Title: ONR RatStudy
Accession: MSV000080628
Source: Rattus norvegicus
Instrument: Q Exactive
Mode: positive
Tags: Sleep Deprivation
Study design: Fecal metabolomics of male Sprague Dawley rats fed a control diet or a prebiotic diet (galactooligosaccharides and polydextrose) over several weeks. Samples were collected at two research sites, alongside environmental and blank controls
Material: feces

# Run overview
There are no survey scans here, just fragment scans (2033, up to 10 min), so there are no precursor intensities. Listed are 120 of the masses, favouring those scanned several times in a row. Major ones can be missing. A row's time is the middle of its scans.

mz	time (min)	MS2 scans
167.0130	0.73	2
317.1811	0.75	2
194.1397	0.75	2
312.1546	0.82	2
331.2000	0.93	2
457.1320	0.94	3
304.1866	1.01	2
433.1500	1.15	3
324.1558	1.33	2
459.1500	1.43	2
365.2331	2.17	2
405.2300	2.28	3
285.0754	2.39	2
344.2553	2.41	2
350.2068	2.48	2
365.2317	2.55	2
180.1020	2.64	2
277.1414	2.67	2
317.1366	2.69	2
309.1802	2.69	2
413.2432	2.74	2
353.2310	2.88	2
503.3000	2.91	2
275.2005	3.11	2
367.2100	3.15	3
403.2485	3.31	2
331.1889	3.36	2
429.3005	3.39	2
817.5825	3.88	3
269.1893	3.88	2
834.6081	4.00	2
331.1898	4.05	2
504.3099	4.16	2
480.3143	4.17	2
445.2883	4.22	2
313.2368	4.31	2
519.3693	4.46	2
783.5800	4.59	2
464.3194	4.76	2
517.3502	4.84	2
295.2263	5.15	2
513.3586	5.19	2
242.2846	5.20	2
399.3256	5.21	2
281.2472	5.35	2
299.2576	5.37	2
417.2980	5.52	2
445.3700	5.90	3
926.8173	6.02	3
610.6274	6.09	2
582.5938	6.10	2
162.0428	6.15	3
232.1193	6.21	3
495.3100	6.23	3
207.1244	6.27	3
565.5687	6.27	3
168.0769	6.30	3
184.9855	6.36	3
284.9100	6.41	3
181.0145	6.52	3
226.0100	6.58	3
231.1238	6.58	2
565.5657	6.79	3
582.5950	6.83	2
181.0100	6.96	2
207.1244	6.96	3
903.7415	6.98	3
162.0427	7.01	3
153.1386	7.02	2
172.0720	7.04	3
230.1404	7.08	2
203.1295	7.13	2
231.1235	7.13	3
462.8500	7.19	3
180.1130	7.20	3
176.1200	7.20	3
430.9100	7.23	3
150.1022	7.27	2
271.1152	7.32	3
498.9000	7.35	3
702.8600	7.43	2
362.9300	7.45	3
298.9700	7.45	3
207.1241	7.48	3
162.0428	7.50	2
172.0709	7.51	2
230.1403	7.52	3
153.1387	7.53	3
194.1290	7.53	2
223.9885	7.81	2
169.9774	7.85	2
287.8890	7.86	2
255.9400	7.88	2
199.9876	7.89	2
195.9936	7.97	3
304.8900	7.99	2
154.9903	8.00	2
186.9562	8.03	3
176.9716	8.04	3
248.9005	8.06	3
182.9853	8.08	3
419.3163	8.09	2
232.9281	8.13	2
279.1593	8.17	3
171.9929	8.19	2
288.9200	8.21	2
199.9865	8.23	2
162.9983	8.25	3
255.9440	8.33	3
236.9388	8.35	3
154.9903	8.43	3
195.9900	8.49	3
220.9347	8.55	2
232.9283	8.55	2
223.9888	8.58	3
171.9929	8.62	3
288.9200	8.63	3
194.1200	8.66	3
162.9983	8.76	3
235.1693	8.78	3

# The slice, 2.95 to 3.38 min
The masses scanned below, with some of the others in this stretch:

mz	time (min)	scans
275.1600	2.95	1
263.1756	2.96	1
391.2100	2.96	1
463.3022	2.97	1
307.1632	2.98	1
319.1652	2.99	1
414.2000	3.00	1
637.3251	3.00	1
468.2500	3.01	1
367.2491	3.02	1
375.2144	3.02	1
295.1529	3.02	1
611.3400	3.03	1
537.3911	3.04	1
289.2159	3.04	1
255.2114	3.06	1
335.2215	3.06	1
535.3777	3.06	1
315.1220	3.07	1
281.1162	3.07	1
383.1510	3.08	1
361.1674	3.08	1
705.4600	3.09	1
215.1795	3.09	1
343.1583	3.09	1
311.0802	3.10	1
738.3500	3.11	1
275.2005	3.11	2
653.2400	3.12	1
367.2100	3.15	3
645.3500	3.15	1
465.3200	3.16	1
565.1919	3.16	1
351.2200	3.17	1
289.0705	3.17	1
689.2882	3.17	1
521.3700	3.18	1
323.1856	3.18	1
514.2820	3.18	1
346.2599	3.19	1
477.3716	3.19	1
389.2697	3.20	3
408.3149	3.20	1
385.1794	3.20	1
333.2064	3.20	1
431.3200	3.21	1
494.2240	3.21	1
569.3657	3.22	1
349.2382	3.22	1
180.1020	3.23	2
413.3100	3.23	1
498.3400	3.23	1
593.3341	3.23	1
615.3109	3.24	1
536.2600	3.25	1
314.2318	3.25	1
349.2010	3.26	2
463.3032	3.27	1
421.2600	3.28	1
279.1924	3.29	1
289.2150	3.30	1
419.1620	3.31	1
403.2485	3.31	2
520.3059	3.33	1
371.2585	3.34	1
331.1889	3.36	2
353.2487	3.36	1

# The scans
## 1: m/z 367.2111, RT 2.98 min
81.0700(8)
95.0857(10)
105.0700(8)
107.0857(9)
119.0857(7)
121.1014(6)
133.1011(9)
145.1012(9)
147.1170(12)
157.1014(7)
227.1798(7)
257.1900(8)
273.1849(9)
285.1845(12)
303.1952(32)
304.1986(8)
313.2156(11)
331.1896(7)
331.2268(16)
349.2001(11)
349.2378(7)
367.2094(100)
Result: C20H31O6+; most likely C20H30O6 as [M+H]+. No structure assigned. This scan alone may not settle the call.
Assigned peaks:
  81.0700 C6H9+
  95.0857 C7H11+
  105.0700 C8H9+
  107.0857 C8H11+
  119.0857 C9H11+
  121.1014 C9H13+
  133.1011 C10H13+
  145.1012 C11H13+
  147.1170 C11H15+
  157.1014 C12H13+
  227.1798 C17H23+
  257.1900 C18H25O+
  273.1849 C18H25O2+
  285.1845 C19H25O2+
  303.1952 C19H27O3+
  331.1896 C20H27O4+
  349.2001 C20H29O5+
  367.2094 C20H31O6+ (precursor)

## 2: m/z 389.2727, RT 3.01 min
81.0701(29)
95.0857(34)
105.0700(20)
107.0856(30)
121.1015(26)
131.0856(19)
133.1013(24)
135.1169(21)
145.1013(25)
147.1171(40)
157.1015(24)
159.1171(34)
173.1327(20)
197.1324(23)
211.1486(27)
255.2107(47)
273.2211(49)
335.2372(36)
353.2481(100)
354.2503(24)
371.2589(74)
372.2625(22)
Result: By mass alone: 173.1327 C13H17+, 159.1171 C12H15+, 157.1015 C12H13+, 147.1171 C11H15+, 145.1013 C11H13+, 135.1169 C10H15+, 133.1013 C10H13+, 131.0856 C10H11+, 121.1015 C9H13+, 107.0856 C8H11+, 105.0700 C8H9+, 95.0857 C7H11+, 81.0701 C6H9+. Formula: undetermined. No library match.

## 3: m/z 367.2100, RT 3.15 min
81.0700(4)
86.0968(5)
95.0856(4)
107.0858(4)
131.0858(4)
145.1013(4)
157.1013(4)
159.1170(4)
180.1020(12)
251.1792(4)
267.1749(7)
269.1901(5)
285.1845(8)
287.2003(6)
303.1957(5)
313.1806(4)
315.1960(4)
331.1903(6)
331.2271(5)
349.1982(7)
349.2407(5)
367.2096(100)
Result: Mass differences fit H2O to 349.1982, 2 H2O to 331.1903. By mass alone: 159.1170 C12H15+, 157.1013 C12H13+, 145.1013 C11H13+, 131.0858 C10H11+, 107.0858 C8H11+, 95.0856 C7H11+, 86.0968 C5H12N+, 81.0700 C6H9+. Commonly read as 86.0968 (leucine or isoleucine immonium), though other structures fit. Formula: undetermined. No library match.

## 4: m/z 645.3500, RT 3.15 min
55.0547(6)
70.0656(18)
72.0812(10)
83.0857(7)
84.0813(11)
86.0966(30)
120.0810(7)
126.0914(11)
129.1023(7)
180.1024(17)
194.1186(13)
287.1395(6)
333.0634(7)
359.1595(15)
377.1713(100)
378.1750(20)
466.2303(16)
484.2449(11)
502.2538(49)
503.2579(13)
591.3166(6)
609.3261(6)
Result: C33H49N4O9+; most likely C33H48N4O9 as [M+H]+. No structure assigned.
Assigned peaks:
  55.0547 C4H7+
  70.0656 C4H8N+
  72.0812 C4H10N+
  83.0857 C6H11+
  84.0813 C5H10N+
  86.0966 C5H12N+
  120.0810 C8H10N+
  126.0914 C7H12NO+
  129.1023 C6H13N2O+
  180.1024 C10H14NO2+
  194.1186 C11H16NO2+
  287.1395 C16H19N2O3+
  359.1595 C19H23N2O5+
  377.1713 C19H25N2O6+
  466.2303 C23H34N2O8+•
  484.2449 C26H34N3O6+
  502.2538 C26H36N3O7+
  591.3166 C33H43N4O6+
  609.3261 C33H45N4O7+

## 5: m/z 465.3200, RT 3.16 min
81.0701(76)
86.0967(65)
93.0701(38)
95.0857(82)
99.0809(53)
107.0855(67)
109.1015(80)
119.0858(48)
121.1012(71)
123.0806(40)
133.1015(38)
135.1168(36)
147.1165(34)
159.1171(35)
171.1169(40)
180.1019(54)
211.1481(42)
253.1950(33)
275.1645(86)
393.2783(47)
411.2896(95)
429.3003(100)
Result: Mass differences fit 2 H2O to 429.3003, 3 H2O to 411.2896. By mass alone: 171.1169 C13H15+, 159.1171 C12H15+, 147.1165 C11H15+, 135.1168 C10H15+, 133.1015 C10H13+, 121.1012 C9H13+, 119.0858 C9H11+, 109.1015 C8H13+, 107.0855 C8H11+, 99.0809 C6H11O+, 95.0857 C7H11+, 93.0701 C7H9+, 86.0967 C5H12N+, 81.0701 C6H9+. Commonly read as 86.0967 (leucine or isoleucine immonium), though other structures fit. Formula: undetermined. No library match.

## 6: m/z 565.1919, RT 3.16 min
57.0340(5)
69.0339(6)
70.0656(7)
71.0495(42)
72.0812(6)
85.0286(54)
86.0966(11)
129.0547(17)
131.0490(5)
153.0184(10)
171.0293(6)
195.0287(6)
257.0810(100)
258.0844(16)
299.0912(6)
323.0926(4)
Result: By mass alone: 86.0966 C5H12N+, 85.0286 C4H5O2+, 72.0812 C4H10N+, 71.0495 C4H7O+, 70.0656 C4H8N+, 69.0339 C4H5O+. Formula: undetermined. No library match.

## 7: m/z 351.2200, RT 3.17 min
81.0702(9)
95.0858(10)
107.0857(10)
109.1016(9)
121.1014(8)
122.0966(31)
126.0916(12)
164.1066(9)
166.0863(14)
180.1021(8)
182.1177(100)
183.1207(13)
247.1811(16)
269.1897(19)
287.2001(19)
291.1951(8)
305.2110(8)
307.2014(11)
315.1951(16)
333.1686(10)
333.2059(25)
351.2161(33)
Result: By mass alone: 126.0916 C7H12NO+, 122.0966 C8H12N+, 121.1014 C9H13+, 109.1016 C8H13+, 107.0857 C8H11+, 95.0858 C7H11+, 81.0702 C6H9+. Candidate ion formulas, none certain: C19H32N2O2P+ 0.10. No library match.

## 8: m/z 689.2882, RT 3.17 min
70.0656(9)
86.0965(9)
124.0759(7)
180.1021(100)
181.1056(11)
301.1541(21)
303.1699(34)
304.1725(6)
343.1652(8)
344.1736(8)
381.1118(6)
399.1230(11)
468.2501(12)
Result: By mass alone: 86.0965 C5H12N+, 70.0656 C4H8N+. Formula: undetermined. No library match.

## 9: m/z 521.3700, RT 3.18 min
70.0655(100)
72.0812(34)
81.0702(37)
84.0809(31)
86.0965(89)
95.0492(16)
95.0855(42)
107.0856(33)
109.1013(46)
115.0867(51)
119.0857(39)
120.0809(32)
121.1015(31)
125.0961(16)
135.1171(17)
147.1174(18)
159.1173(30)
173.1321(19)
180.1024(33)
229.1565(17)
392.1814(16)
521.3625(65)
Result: By mass alone: 173.1321 C13H17+, 159.1173 C12H15+, 147.1174 C11H15+, 135.1171 C10H15+, 121.1015 C9H13+, 120.0809 C8H10N+, 119.0857 C9H11+, 115.0867 C5H11N2O+, 109.1013 C8H13+, 107.0856 C8H11+, 95.0855 C7H11+, 86.0965 C5H12N+, 84.0809 C5H10N+, 81.0702 C6H9+, 72.0812 C4H10N+, 70.0655 C4H8N+. Commonly read as 120.0809 (phenylalanine immonium), 86.0965 (leucine or isoleucine immonium), 84.0809 (lysine or pipecolate immonium), though other structures fit. Candidate ion formulas, none certain: C28H49N4O5+ 0.09. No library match.

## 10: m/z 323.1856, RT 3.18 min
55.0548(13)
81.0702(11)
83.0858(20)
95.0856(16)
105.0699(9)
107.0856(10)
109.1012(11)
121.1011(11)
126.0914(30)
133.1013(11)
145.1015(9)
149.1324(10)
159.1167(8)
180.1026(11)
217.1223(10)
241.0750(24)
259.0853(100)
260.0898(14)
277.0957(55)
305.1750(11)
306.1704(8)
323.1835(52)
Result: Best ion formula, uncertain: C18H27O5+. This scan alone may not settle the call. Much of the strong signal is not assigned to this ion.

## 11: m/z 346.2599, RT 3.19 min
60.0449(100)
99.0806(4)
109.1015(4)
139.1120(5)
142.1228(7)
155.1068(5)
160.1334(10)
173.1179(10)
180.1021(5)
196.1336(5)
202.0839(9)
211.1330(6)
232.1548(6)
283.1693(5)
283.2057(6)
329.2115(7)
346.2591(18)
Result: Best ion formula, uncertain: C18H36NO5+. This scan alone may not settle the call.
Assigned peaks:
  60.0449 C2H6NO+
  99.0806 C6H11O+
  109.1015 C8H13+
  139.1120 C9H15O+
  142.1228 C8H16NO+
  155.1068 C9H15O2+
  160.1334 C8H18NO2+
  173.1179 C9H17O3+
  180.1021 C10H14NO2+
  232.1548 C11H22NO4+
  346.2591 C18H36NO5+ (precursor)

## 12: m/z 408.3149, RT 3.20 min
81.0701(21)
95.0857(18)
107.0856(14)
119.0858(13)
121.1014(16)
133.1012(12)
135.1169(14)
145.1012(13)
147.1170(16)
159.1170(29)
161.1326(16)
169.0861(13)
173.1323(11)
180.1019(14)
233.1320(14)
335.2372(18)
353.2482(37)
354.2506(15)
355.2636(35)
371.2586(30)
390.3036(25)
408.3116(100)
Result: Mass differences fit H2O to 390.3036. By mass alone: 173.1323 C13H17+, 161.1326 C12H17+, 159.1170 C12H15+, 147.1170 C11H15+, 145.1012 C11H13+, 135.1169 C10H15+, 133.1012 C10H13+, 121.1014 C9H13+, 119.0858 C9H11+, 107.0856 C8H11+, 95.0857 C7H11+, 81.0701 C6H9+. Formula: undetermined. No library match.

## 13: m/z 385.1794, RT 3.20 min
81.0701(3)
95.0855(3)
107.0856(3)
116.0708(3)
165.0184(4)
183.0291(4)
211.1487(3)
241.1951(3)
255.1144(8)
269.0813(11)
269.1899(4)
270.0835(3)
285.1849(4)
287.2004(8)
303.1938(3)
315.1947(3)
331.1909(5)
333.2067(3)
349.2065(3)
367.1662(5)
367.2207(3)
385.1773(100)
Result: By mass alone: 116.0708 C5H10NO2+, 107.0856 C8H11+, 95.0855 C7H11+, 81.0701 C6H9+. Formula: undetermined. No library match.

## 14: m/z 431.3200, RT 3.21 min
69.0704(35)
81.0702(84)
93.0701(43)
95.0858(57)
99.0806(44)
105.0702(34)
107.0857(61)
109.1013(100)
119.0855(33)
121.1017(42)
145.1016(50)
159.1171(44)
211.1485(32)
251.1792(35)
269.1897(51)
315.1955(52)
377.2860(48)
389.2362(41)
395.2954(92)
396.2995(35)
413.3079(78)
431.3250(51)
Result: By mass alone: 159.1171 C12H15+, 145.1016 C11H13+, 121.1017 C9H13+, 119.0855 C9H11+, 109.1013 C8H13+, 107.0857 C8H11+, 105.0702 C8H9+, 95.0858 C7H11+, 93.0701 C7H9+, 81.0702 C6H9+, 69.0704 C5H9+. Formula: undetermined. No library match.

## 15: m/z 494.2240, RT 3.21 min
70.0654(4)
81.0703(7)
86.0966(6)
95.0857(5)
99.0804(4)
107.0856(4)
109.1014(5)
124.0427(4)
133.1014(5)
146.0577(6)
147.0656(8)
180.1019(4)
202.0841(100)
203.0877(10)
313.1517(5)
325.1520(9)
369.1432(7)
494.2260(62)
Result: By mass alone: 109.1014 C8H13+, 95.0857 C7H11+, 86.0966 C5H12N+, 81.0703 C6H9+. Formula: undetermined. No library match.

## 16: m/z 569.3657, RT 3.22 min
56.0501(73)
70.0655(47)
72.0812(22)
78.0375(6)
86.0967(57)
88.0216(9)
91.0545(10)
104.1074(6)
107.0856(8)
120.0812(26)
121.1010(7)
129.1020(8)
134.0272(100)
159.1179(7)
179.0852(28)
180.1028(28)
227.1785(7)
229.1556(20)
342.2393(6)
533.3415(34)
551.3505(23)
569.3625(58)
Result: By mass alone: 159.1179 C12H15+, 121.1010 C9H13+, 120.0812 C8H10N+, 107.0856 C8H11+, 104.1074 C5H14NO+, 91.0545 C7H7+, 86.0967 C5H12N+, 72.0812 C4H10N+, 70.0655 C4H8N+, 56.0501 C3H6N+. Commonly read as 120.0812 (phenylalanine immonium), 86.0967 (leucine or isoleucine immonium), 70.0655 (proline immonium), though other structures fit. Formula: undetermined. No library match.

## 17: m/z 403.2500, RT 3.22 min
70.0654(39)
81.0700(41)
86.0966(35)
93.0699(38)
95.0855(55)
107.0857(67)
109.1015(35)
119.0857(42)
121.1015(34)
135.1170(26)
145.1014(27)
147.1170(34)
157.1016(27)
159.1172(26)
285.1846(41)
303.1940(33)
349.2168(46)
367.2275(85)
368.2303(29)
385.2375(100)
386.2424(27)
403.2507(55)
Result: Mass differences fit 2 H2O to 367.2275. By mass alone: 159.1172 C12H15+, 157.1016 C12H13+, 147.1170 C11H15+, 145.1014 C11H13+, 135.1170 C10H15+, 121.1015 C9H13+, 119.0857 C9H11+, 109.1015 C8H13+, 107.0857 C8H11+, 95.0855 C7H11+, 93.0699 C7H9+, 86.0966 C5H12N+, 81.0700 C6H9+, 70.0654 C4H8N+. Commonly read as 86.0966 (leucine or isoleucine immonium), 70.0654 (proline immonium), though other structures fit. Formula: undetermined. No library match.

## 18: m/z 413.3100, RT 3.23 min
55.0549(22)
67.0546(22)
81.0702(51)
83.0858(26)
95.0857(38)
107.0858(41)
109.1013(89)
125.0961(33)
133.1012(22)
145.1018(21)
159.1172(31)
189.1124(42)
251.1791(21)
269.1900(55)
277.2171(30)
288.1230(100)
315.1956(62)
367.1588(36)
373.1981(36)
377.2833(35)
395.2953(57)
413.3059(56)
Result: By mass alone: 159.1172 C12H15+, 145.1018 C11H13+, 133.1012 C10H13+, 109.1013 C8H13+, 107.0858 C8H11+, 95.0857 C7H11+, 83.0858 C6H11+, 81.0702 C6H9+, 67.0546 C5H7+, 55.0549 C4H7+. Formula: undetermined. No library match.

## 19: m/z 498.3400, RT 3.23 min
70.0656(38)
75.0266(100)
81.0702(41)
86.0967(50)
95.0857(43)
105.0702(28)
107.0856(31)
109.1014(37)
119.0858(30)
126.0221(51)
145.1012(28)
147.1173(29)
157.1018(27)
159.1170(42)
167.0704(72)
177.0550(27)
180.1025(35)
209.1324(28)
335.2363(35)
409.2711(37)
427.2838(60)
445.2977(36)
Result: Best ion formula, uncertain: C27H48NO7+. This scan alone may not settle the call.
Assigned peaks:
  81.0702 C6H9+
  95.0857 C7H11+
  105.0702 C8H9+
  107.0856 C8H11+
  109.1014 C8H13+
  119.0858 C9H11+
  145.1012 C11H13+
  147.1173 C11H15+
  157.1018 C12H13+
  159.1170 C12H15+
  167.0704 C9H11O3+
  177.0550 C10H9O3+
  180.1025 C10H14NO2+
  209.1324 C16H17+
  335.2363 C24H31O+
  427.2838 C27H39O4+
  445.2977 C27H41O5+

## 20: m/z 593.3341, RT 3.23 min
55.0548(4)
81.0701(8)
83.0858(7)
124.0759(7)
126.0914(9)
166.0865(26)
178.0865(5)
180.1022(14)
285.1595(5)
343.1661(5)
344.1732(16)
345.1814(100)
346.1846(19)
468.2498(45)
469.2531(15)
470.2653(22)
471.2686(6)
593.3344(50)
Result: Tentatively Urobilinogen, CCC1=C(C)C(Cc2[nH]c(Cc3[nH]c(CC4NC(=O)C(C)=C4CC)c(C)c3CCC(=O)O)c(CCC(=O)O)c2C)NC1=O (C33H44N4O6, [M+H]+). Class: Tetrapyrroles and derivatives.
Possible structures for C33H44N4O6 [M+H]+ (probability):
  Urobilinogen, CCC1=C(C)C(Cc2[nH]c(Cc3[nH]c(CC4NC(=O)C(C)=C4CC)c(C)c3CCC(=O)O)c(CCC(=O)O)c2C)NC1=O: 0.54
  other: 0.46
Assigned peaks:
  55.0548 C4H7+
  81.0701 C6H9+
  83.0858 C6H11+
  124.0759 C7H10NO+
  126.0914 C7H12NO+
  166.0865 C9H12NO2+
  178.0865 C10H12NO2+
  180.1022 C10H14NO2+
  285.1595 C17H21N2O2+
  343.1661 C19H23N2O4+
  344.1732 C19H24N2O4+•
  345.1814 C19H25N2O4+
  468.2498 C26H34N3O5+
  470.2653 C26H36N3O5+
  593.3344 C33H45N4O6+ (precursor)

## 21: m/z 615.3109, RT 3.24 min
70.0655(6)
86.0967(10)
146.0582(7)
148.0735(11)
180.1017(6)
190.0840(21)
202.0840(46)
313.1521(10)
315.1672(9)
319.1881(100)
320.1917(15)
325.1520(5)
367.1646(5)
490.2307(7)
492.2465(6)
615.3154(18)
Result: C33H44N4NaO6+; most likely C33H44N4O6 as [M+Na]+. No structure assigned.
Possible structures for C33H44N4O6 [M+Na]+ (probability):
  Urobilinogen, CCC1=C(C)C(Cc2[nH]c(Cc3[nH]c(CC4NC(=O)C(C)=C4CC)c(C)c3CCC(=O)O)c(CCC(=O)O)c2C)NC1=O: 0.50
  CCC1=C(C)C(Cc2[nH]c(Cc3[nH]c(CC4NC(=O)C(CC)=C4C)c(C)c3CCC(=O)O)c(CCC(=O)O)c2C)NC1=O: 0.06
  other: 0.44
Assigned peaks:
  70.0655 C4H8N+
  86.0967 C5H12N+
  146.0582 C7H9NNaO+
  148.0735 C7H11NNaO+
  180.1017 C10H14NO2+
  190.0840 C9H13NNaO2+
  202.0840 C10H13NNaO2+
  490.2307 C26H33N3NaO5+
  492.2465 C26H35N3NaO5+
  615.3154 C33H44N4NaO6+ (precursor)

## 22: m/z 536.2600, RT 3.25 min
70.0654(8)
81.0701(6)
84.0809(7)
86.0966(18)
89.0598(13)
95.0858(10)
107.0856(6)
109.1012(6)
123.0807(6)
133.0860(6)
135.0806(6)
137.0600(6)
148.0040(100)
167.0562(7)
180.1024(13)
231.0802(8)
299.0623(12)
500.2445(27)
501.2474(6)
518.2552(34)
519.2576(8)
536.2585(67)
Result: Likely siloxane background ion. This scan alone may not settle the call.

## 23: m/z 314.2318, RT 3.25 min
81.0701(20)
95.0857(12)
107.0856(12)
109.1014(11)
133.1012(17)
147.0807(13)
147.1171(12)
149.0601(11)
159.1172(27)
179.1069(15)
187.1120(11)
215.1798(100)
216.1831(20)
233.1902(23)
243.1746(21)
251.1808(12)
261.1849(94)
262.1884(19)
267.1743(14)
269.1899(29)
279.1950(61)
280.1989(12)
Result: C17H32NO4+; most likely C17H28O4 as [M+NH4]+. No structure assigned.
Assigned peaks:
  81.0701 C6H9+
  95.0857 C7H11+
  107.0856 C8H11+
  109.1014 C8H13+
  133.1012 C10H13+
  147.0807 C10H11O+
  147.1171 C11H15+
  149.0601 C9H9O2+
  159.1172 C12H15+
  215.1798 C16H23+
  233.1902 C16H25O+
  243.1746 C17H23O+
  261.1849 C17H25O2+
  279.1950 C17H27O3+

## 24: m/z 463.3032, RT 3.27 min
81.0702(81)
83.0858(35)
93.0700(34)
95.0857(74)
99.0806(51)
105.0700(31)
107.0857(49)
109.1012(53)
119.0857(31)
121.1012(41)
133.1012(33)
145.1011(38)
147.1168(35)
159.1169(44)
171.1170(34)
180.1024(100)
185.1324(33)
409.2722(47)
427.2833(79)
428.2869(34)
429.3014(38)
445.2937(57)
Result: Mass differences fit H2O to 445.2937, 2 H2O to 427.2833, 3 H2O to 409.2722. By mass alone: 171.1170 C13H15+, 159.1169 C12H15+, 147.1168 C11H15+, 145.1011 C11H13+, 133.1012 C10H13+, 121.1012 C9H13+, 119.0857 C9H11+, 109.1012 C8H13+, 107.0857 C8H11+, 105.0700 C8H9+, 95.0857 C7H11+, 93.0700 C7H9+, 83.0858 C6H11+, 81.0702 C6H9+. Formula: undetermined. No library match.

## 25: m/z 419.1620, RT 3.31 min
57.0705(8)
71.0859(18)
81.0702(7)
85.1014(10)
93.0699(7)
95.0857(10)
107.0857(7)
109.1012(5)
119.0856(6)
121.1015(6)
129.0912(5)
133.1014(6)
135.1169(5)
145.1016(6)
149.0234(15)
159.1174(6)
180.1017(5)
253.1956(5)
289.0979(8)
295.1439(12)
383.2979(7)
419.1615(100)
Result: By mass alone: 159.1174 C12H15+, 145.1016 C11H13+, 135.1169 C10H15+, 133.1014 C10H13+, 129.0912 C7H13O2+, 121.1015 C9H13+, 119.0856 C9H11+, 109.1012 C8H13+, 107.0857 C8H11+, 95.0857 C7H11+, 93.0699 C7H9+, 85.1014 C6H13+, 81.0702 C6H9+, 71.0859 C5H11+, 57.0705 C4H9+. Candidate ion formulas, none certain: C24H23N2O5+ 0.18. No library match.

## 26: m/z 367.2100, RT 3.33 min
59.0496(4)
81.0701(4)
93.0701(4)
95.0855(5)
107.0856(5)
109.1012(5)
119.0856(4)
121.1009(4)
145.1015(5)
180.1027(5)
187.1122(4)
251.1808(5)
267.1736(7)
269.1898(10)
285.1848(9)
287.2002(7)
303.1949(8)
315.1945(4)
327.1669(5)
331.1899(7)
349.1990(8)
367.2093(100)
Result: Mass differences fit H2O to 349.1990, 2 H2O to 331.1899, CH2O2 + H2O to 303.1949. By mass alone: 145.1015 C11H13+, 121.1009 C9H13+, 119.0856 C9H11+, 109.1012 C8H13+, 107.0856 C8H11+, 95.0855 C7H11+, 93.0701 C7H9+, 81.0701 C6H9+, 59.0496 C3H7O+. Formula: undetermined. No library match.

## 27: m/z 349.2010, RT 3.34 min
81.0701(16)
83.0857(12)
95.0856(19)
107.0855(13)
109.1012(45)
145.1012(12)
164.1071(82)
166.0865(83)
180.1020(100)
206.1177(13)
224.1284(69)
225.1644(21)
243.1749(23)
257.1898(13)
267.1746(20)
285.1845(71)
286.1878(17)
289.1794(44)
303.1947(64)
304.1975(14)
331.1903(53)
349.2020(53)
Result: Best ion formula, uncertain: C20H29O5+.
Assigned peaks:
  81.0701 C6H9+
  83.0857 C6H11+
  95.0856 C7H11+
  107.0855 C8H11+
  109.1012 C8H13+
  145.1012 C11H13+
  225.1644 C17H21+
  243.1749 C17H23O+
  257.1898 C18H25O+
  267.1746 C19H23O+
  285.1845 C19H25O2+
  289.1794 C18H25O3+
  303.1947 C19H27O3+
  331.1903 C20H27O4+
  349.2020 C20H29O5+ (precursor)

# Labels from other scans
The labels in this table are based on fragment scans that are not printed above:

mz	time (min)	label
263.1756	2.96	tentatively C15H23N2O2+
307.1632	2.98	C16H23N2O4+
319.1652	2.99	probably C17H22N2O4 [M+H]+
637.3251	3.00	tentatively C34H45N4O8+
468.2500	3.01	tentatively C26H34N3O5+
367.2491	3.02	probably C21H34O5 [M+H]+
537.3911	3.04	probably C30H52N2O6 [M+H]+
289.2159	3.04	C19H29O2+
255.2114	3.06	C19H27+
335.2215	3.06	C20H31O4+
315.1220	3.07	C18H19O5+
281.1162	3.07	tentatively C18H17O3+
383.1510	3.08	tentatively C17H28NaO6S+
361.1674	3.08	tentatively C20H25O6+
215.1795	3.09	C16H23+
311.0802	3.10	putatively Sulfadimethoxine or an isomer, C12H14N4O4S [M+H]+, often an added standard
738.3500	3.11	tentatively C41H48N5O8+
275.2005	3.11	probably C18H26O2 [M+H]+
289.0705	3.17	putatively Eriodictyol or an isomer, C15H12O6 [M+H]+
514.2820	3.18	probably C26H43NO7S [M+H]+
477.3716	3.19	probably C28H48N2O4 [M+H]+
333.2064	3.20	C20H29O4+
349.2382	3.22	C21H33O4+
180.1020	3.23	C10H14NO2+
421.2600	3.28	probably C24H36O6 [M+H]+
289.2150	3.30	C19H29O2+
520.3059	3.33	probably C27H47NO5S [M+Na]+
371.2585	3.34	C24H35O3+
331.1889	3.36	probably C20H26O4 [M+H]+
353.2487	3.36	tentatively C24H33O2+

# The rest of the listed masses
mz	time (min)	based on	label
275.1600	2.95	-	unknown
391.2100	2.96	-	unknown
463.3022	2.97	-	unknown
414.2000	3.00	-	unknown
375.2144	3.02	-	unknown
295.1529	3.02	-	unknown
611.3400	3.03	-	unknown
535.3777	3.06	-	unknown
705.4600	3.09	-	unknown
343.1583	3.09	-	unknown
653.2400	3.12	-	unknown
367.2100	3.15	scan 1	probably C20H30O6 [M+H]+
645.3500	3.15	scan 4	probably C33H48N4O9 [M+H]+
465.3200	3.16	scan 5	unknown
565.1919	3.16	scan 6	unknown
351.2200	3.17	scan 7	unknown
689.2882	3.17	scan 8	unknown
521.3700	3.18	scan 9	unknown
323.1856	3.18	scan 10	tentatively C18H27O5+ (the spectrum may be mixed)
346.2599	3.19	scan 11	tentatively C18H36NO5+
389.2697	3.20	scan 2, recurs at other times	unknown (perhaps background, or a peak's tail)
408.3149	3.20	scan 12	unknown
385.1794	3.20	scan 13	unknown
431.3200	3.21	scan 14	unknown
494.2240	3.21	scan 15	unknown
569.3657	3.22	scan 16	unknown
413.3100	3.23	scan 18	unknown
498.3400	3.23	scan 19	tentatively C27H48NO7+
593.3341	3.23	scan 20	tentatively Urobilinogen, C33H44N4O6 [M+H]+
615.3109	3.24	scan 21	probably C33H44N4O6 [M+Na]+
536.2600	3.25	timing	probably [M+Na]+ of the molecule that gives 514.2820 (C26H43NO7S)
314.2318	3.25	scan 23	probably C17H28O4 [M+NH4]+
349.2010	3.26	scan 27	tentatively C20H29O5+
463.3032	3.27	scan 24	unknown
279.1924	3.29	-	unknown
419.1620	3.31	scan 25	unknown
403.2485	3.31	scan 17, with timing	probably [M+H-H2O]+ of the molecule that gives 421.2600 (C24H36O6)

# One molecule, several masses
- At 3.18 min, 2 masses probably come from one molecule, C26H43NO7S: 514.2820 [M+H]+ and 536.2600 [M+Na]+.
- At 3.28 min, 2 masses probably come from one molecule, C24H36O6: 421.2600 [M+H]+ and 403.2485 [M+H-H2O]+.